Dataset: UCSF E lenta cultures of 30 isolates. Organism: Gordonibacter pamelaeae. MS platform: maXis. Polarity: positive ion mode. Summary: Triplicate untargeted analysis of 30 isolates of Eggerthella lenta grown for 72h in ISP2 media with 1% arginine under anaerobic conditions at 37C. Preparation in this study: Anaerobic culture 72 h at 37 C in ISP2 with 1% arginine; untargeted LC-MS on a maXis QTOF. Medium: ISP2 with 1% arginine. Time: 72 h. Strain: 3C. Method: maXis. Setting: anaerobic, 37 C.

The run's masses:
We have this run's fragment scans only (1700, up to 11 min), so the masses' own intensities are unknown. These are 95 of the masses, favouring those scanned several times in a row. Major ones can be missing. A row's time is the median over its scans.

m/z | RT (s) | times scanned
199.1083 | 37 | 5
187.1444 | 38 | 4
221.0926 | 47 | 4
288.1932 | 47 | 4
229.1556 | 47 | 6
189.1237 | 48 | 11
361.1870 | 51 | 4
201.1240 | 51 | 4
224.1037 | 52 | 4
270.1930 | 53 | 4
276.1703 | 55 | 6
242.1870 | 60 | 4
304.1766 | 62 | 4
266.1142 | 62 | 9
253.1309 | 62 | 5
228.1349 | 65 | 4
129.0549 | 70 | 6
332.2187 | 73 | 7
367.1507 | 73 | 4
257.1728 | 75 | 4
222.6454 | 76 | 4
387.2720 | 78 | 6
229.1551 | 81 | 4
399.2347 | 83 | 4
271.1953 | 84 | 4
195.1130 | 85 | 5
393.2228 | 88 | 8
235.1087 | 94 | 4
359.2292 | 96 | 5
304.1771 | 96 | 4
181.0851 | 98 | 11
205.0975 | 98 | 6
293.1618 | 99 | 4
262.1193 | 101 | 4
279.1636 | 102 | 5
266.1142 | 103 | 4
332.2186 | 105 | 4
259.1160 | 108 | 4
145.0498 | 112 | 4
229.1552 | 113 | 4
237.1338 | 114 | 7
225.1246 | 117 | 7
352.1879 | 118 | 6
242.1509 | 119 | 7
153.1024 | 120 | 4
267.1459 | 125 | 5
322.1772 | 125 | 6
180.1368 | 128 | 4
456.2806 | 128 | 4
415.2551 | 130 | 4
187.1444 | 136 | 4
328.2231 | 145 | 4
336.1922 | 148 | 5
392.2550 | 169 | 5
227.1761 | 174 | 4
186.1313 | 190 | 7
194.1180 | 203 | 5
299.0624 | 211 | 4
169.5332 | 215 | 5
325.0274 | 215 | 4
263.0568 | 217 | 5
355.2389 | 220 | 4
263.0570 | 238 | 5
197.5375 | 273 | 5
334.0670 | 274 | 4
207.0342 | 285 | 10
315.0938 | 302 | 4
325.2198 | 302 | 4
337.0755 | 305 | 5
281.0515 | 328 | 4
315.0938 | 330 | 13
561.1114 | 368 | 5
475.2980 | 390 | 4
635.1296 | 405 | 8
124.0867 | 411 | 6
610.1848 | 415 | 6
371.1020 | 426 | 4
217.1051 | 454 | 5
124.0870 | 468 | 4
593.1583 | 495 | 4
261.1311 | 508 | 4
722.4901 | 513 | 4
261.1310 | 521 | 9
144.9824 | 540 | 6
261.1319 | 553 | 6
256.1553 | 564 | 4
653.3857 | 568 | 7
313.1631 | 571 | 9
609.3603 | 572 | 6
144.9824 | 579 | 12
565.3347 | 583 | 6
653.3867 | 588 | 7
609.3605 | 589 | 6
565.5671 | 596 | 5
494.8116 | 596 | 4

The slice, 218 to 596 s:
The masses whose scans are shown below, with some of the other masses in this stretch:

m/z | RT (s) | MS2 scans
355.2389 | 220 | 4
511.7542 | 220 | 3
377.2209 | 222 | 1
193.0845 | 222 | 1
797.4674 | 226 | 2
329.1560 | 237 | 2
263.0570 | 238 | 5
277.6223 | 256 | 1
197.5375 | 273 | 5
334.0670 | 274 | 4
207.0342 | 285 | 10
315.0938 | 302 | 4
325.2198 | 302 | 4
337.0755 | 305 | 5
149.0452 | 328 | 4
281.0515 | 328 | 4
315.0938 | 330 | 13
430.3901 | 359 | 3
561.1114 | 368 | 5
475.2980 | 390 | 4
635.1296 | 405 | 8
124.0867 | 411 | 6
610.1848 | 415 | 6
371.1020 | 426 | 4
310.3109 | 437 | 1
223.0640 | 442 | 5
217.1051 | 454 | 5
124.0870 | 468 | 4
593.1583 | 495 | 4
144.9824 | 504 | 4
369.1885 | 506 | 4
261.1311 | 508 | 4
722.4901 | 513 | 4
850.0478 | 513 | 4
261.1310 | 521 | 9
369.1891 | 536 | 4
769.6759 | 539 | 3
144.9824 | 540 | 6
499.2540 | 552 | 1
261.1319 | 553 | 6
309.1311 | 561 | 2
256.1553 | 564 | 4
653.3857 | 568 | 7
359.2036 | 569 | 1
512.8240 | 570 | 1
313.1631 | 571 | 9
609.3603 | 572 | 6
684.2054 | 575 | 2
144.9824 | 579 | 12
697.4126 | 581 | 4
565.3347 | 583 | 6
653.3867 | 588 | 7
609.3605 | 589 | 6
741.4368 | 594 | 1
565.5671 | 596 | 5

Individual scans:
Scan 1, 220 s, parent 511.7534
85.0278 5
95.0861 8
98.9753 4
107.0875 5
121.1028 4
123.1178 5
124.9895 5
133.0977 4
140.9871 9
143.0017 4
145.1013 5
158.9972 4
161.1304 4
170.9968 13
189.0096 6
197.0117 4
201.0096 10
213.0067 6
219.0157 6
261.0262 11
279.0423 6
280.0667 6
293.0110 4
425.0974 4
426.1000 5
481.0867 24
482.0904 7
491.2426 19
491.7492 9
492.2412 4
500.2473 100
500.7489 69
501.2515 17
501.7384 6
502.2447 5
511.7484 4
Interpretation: Small ions: 95.0861 C7H11+, 85.0278 C4H5O2+.

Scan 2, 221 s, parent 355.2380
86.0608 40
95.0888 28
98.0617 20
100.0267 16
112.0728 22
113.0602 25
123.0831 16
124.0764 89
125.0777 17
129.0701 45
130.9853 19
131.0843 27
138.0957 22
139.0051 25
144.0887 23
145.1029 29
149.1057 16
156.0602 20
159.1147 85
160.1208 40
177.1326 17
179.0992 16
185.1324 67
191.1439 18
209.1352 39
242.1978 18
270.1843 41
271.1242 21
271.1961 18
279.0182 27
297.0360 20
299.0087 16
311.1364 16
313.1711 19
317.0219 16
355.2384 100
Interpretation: Best ion formula, uncertain: C22H31N2O2+. Much of the strong signal is not assigned to this ion.

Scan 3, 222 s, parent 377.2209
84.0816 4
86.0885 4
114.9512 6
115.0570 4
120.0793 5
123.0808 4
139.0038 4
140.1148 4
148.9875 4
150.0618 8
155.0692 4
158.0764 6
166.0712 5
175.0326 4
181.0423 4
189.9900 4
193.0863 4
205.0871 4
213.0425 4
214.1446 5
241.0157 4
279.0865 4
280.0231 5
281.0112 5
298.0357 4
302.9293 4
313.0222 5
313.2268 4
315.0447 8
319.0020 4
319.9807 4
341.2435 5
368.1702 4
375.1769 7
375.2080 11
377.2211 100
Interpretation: Best ion formula, uncertain: C22H30N2NaO2+. Another ion of the same compound would help confirm this.

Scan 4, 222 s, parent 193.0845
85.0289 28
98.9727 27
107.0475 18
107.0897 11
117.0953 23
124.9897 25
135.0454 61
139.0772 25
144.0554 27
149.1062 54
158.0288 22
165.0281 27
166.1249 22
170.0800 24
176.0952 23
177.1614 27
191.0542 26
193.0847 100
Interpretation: Small ions: 85.0289 C4H5O2+.

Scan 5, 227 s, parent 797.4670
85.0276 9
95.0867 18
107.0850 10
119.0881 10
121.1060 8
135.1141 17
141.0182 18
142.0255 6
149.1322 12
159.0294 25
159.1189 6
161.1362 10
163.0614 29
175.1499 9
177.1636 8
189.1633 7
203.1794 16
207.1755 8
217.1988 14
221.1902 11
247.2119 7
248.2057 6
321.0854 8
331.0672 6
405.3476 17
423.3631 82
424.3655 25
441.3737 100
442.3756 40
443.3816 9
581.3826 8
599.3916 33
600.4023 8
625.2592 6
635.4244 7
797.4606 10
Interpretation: [M+H]+ of C42H68O14; a weak lead is Soyasaponin III, CC1(C)CC(O)C2(C)CCC3(C)C(=CCC4C5(C)CCC(OC6OC(C(=O)O)C(O)C(O)C6OC6OC(CO)C(O)C(O)C6O)C(C)(CO)C5CCC43C)C2C1 or something close to it.
Possible structures for C42H68O14 [M+H]+ (probability): Soyasaponin III, CC1(C)CC(O)C2(C)CCC3(C)C(=CCC4C5(C)CCC(OC6OC(C(=O)O)C(O)C(O)C6OC6OC(CO)C(O)C(O)C6O)C(C)(CO)C5CCC43C)C2C1 (0.38); CC1(C)CC2C3=CCC4C5(C)CCC(OC6OC(C(=O)O)C(O)C(O)C6OC6OC(CO)C(O)C(O)C6O)C(C)(CO)C5CCC4(C)C3(C)CCC2(C)CC1O (0.13); none of these (0.49)
Assigned peaks: 85.0276 C4H5O2+; 95.0867 C7H11+; 107.0850 C8H11+; 141.0182 C6H5O4+; 149.1322 C11H17+; 159.0294 C6H7O5+; 163.0614 C6H11O5+; 177.1636 C13H21+; 189.1633 C14H21+; 203.1794 C15H23+; 207.1755 C14H23O+; 221.1902 C15H25O+; 331.0672 C13H15O10+; 423.3631 C30H47O+; 441.3737 C30H49O2+; 599.3916 C36H55O7+; 797.4606 C42H69O14+ (precursor)

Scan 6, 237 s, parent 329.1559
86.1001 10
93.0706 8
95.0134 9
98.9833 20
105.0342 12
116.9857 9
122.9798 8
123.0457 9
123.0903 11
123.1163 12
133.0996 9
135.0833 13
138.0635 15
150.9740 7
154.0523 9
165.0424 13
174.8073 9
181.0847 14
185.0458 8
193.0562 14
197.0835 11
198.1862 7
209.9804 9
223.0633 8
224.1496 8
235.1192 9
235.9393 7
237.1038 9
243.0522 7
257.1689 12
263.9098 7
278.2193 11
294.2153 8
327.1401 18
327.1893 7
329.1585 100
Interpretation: Small ions: 123.1163 C9H15+, 95.0134 C5H3O2+, 93.0706 C7H9+.

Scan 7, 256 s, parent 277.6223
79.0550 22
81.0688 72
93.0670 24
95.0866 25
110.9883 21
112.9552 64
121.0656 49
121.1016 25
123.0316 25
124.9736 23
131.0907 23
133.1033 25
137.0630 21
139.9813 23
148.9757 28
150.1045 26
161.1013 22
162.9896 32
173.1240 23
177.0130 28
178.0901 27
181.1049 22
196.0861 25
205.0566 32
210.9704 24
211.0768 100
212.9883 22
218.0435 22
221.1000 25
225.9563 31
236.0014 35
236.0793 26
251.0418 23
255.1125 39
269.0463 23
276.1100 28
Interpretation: No annotation.

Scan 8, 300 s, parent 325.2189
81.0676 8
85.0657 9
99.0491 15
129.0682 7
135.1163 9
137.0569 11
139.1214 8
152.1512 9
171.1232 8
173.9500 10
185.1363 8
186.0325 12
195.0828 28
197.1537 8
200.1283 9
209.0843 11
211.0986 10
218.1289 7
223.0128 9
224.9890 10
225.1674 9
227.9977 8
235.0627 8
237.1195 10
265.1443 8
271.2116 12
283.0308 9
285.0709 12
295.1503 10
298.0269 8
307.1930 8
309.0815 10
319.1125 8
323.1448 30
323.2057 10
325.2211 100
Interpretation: Small ions: 135.1163 C10H15+, 85.0657 C5H9O+.

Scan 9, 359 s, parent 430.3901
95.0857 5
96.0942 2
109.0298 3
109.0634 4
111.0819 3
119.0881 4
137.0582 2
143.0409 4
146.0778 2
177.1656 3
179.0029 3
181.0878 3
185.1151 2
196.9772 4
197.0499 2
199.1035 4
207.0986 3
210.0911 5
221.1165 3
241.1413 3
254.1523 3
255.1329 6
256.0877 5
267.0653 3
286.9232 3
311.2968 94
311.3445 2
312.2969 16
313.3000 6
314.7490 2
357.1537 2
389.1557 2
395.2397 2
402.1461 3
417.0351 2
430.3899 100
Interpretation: Ion formula C25H52NO4+; adduct and structure open. A better scan would help confirm this.
Possible structures for C25H52NO4 [M]+ (probability): bis(2-hydroxyethyl)-methyl-(2-octadecanoyloxyethyl)azanium, CCCCCCCCCCCCCCCCCC(=O)OCC[N+](C)(CCO)CCO (0.35); none of these (0.65)
Assigned peaks: 95.0857 C7H11+; 311.2968 C20H39O2+; 430.3899 C25H52NO4+ (precursor)

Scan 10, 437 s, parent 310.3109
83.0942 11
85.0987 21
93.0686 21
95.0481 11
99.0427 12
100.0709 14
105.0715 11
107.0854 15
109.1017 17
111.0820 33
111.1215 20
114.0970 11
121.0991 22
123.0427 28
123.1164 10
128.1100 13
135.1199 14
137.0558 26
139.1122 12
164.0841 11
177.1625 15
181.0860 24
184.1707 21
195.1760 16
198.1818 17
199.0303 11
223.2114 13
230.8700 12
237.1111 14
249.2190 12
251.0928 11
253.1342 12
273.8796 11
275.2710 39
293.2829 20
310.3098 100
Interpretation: Best ion formula, uncertain: C20H40NO+.

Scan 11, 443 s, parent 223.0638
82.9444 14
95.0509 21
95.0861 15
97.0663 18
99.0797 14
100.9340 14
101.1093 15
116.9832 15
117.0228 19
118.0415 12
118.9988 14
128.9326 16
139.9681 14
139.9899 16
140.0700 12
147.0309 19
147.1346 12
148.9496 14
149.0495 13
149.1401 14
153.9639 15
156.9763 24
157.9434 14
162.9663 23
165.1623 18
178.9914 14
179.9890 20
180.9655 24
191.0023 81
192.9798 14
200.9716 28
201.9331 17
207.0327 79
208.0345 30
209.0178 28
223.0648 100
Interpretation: Small ions: 95.0861 C7H11+.

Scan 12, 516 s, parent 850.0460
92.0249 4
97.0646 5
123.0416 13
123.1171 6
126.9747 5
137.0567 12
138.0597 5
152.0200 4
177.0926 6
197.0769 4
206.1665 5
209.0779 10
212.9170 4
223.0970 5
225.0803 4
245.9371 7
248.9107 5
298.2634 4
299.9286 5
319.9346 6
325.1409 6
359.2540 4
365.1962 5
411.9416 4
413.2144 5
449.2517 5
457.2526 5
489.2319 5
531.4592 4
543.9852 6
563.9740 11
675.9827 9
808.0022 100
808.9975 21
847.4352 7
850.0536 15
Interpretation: Neutral losses: C3H6 to 808.0022. Small ions: 123.1171 C9H15+.

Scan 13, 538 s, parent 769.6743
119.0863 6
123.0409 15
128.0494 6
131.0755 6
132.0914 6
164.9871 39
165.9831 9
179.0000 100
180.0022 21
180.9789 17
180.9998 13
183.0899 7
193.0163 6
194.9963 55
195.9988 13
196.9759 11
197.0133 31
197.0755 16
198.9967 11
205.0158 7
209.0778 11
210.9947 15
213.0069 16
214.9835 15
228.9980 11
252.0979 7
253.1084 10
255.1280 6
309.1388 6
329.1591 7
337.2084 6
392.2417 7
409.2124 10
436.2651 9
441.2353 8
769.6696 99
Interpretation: Small ions: 128.0494 C9H6N+, 119.0863 C9H11+.

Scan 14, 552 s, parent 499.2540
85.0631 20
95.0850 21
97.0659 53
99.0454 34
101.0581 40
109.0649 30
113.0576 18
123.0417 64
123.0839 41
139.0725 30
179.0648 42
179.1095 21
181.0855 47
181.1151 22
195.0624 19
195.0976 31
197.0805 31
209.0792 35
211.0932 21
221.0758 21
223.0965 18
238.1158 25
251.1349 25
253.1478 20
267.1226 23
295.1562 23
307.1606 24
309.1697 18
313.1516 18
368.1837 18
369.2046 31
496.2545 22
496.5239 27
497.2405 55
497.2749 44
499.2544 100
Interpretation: Small ions: 97.0659 C6H9O+, 95.0850 C7H11+.

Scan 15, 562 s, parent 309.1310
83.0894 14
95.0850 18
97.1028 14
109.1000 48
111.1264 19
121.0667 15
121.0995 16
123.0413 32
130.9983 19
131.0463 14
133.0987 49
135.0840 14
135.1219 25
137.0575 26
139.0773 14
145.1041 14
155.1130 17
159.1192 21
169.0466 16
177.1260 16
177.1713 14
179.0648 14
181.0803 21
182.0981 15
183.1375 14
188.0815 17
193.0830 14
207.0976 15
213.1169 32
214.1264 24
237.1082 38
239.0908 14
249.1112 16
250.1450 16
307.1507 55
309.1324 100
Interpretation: Neutral losses: C6H8O6 to 133.0987. Small ions: 95.0850 C7H11+.

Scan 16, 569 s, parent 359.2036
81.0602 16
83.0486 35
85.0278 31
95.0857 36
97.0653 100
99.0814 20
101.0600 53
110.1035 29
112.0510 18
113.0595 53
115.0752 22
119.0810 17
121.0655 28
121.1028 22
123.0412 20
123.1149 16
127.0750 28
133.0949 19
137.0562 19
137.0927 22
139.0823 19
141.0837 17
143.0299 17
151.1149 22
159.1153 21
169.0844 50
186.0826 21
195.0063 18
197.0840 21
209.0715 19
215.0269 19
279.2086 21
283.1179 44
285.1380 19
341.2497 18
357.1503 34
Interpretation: Small ions: 121.0655 C8H9O+, 119.0810 C4H11N2O2+, 99.0814 C6H11O+, 97.0653 C6H9O+, 95.0857 C7H11+, 85.0278 C4H5O2+.

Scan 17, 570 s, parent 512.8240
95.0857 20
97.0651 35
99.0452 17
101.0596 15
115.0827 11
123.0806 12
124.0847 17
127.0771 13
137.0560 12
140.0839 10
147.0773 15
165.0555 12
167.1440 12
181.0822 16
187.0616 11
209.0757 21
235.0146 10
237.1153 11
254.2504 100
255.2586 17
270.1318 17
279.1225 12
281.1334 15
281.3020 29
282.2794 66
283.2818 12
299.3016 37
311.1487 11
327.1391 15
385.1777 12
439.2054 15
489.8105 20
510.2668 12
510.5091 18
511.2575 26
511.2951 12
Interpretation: Small ions: 167.1440 C11H19O+, 99.0452 C5H7O2+, 95.0857 C7H11+.

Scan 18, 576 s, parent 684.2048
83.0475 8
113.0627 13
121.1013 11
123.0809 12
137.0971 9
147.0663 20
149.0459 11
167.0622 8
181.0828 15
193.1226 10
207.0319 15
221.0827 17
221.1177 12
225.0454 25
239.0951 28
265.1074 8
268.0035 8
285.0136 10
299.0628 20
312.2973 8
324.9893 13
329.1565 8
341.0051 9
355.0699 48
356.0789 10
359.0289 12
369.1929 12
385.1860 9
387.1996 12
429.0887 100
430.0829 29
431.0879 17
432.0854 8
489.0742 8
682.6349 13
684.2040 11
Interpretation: Small ions: 137.0971 C9H13O+, 123.0809 C8H11O+, 121.1013 C9H13+.

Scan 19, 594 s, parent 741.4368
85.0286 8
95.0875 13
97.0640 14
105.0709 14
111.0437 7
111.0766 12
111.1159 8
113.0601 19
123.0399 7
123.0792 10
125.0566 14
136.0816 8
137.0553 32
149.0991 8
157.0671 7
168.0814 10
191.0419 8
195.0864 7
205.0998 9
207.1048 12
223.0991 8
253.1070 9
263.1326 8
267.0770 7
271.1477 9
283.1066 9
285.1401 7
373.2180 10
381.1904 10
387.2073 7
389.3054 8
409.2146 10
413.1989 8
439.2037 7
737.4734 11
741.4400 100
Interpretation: Small ions: 105.0709 C8H9+, 85.0286 C4H5O2+.

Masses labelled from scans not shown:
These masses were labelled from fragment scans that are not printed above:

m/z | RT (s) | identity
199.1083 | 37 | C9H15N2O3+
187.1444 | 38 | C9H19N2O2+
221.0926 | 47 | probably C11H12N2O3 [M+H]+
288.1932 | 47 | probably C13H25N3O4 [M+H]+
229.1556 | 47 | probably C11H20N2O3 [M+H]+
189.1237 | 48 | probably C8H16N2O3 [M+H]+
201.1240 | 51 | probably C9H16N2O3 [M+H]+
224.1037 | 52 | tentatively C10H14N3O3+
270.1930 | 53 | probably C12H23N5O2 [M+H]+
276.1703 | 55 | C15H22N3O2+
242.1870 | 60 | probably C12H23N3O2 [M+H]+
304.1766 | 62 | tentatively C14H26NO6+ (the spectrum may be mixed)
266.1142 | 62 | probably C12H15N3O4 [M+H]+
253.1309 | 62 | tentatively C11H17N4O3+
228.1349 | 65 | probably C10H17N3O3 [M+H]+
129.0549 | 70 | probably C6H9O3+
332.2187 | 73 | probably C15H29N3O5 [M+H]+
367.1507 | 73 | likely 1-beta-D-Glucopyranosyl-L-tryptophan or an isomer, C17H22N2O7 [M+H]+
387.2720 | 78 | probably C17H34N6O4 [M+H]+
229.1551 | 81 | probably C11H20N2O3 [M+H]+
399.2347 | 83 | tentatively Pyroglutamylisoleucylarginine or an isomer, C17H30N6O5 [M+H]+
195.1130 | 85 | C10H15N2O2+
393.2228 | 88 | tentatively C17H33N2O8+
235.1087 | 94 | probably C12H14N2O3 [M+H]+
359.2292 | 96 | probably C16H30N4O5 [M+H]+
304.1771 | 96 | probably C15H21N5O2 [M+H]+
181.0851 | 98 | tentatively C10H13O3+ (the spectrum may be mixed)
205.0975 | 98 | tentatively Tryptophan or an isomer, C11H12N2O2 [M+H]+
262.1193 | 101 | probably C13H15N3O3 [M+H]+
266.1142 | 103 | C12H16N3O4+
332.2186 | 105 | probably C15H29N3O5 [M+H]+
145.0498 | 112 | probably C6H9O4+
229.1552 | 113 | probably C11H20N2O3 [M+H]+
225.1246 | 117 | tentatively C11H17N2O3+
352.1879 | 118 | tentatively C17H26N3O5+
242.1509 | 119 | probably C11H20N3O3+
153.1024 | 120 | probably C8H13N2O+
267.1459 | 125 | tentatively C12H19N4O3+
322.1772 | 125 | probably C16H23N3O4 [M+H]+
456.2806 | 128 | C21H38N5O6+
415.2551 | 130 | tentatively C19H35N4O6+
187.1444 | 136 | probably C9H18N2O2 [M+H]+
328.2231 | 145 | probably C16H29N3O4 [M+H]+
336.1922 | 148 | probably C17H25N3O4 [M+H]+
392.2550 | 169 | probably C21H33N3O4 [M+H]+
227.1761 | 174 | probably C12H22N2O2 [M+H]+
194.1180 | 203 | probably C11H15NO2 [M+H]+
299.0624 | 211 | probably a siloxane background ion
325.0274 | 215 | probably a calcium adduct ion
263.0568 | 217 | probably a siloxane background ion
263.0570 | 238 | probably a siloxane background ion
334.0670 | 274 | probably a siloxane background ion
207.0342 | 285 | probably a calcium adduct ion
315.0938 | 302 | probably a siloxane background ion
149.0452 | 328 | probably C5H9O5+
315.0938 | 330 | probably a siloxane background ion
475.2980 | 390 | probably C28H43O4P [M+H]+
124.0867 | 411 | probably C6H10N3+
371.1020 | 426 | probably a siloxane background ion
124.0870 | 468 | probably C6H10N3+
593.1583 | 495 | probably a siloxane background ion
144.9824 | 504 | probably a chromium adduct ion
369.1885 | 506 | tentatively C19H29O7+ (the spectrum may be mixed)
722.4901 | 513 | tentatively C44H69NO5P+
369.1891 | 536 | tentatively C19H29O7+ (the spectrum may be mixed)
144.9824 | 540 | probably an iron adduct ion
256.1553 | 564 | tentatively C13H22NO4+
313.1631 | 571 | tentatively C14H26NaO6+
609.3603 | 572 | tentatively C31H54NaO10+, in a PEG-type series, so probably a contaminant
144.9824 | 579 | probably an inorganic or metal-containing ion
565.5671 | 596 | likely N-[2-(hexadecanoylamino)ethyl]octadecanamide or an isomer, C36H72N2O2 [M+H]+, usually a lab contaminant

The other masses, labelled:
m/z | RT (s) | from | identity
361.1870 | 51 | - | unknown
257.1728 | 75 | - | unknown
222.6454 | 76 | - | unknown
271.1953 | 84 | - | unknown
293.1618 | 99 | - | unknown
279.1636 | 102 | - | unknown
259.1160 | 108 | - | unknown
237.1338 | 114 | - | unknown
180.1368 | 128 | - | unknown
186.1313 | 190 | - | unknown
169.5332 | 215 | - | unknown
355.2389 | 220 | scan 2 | tentatively C22H31N2O2+ (the spectrum may be mixed)
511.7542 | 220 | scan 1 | unknown
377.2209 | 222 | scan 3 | tentatively C22H30N2NaO2+
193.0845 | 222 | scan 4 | unknown
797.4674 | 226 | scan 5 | tentatively Soyasaponin III or an isomer, C42H68O14 [M+H]+
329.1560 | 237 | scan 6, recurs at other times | unknown (perhaps background, or a peak's tail)
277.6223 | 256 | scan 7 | unknown
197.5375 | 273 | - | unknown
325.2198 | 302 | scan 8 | unknown
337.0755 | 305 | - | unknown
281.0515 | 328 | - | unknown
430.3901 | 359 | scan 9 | probably C25H52NO4+
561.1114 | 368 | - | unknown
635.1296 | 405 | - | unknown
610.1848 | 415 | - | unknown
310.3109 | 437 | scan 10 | tentatively C20H40NO+
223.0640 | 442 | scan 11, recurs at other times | unknown (perhaps background, or a peak's tail)
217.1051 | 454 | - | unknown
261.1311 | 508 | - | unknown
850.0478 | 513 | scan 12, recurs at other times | unknown (perhaps background, or a peak's tail)
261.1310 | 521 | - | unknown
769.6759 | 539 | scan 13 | unknown
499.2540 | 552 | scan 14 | unknown
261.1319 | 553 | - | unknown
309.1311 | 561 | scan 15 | unknown
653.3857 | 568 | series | probably an ethoxylated polymer, one of a series with steps of C2H4O
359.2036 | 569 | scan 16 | unknown
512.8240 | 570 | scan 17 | unknown
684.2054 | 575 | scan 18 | unknown
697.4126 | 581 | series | probably an ethoxylated polymer, one of a series with steps of C2H4O
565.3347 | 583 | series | probably an ethoxylated polymer, one of a series with steps of C2H4O
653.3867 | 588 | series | probably an ethoxylated polymer, one of a series with steps of C2H4O
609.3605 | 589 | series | probably an ethoxylated polymer, one of a series with steps of C2H4O
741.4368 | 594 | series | probably an ethoxylated polymer, one of a series with steps of C2H4O
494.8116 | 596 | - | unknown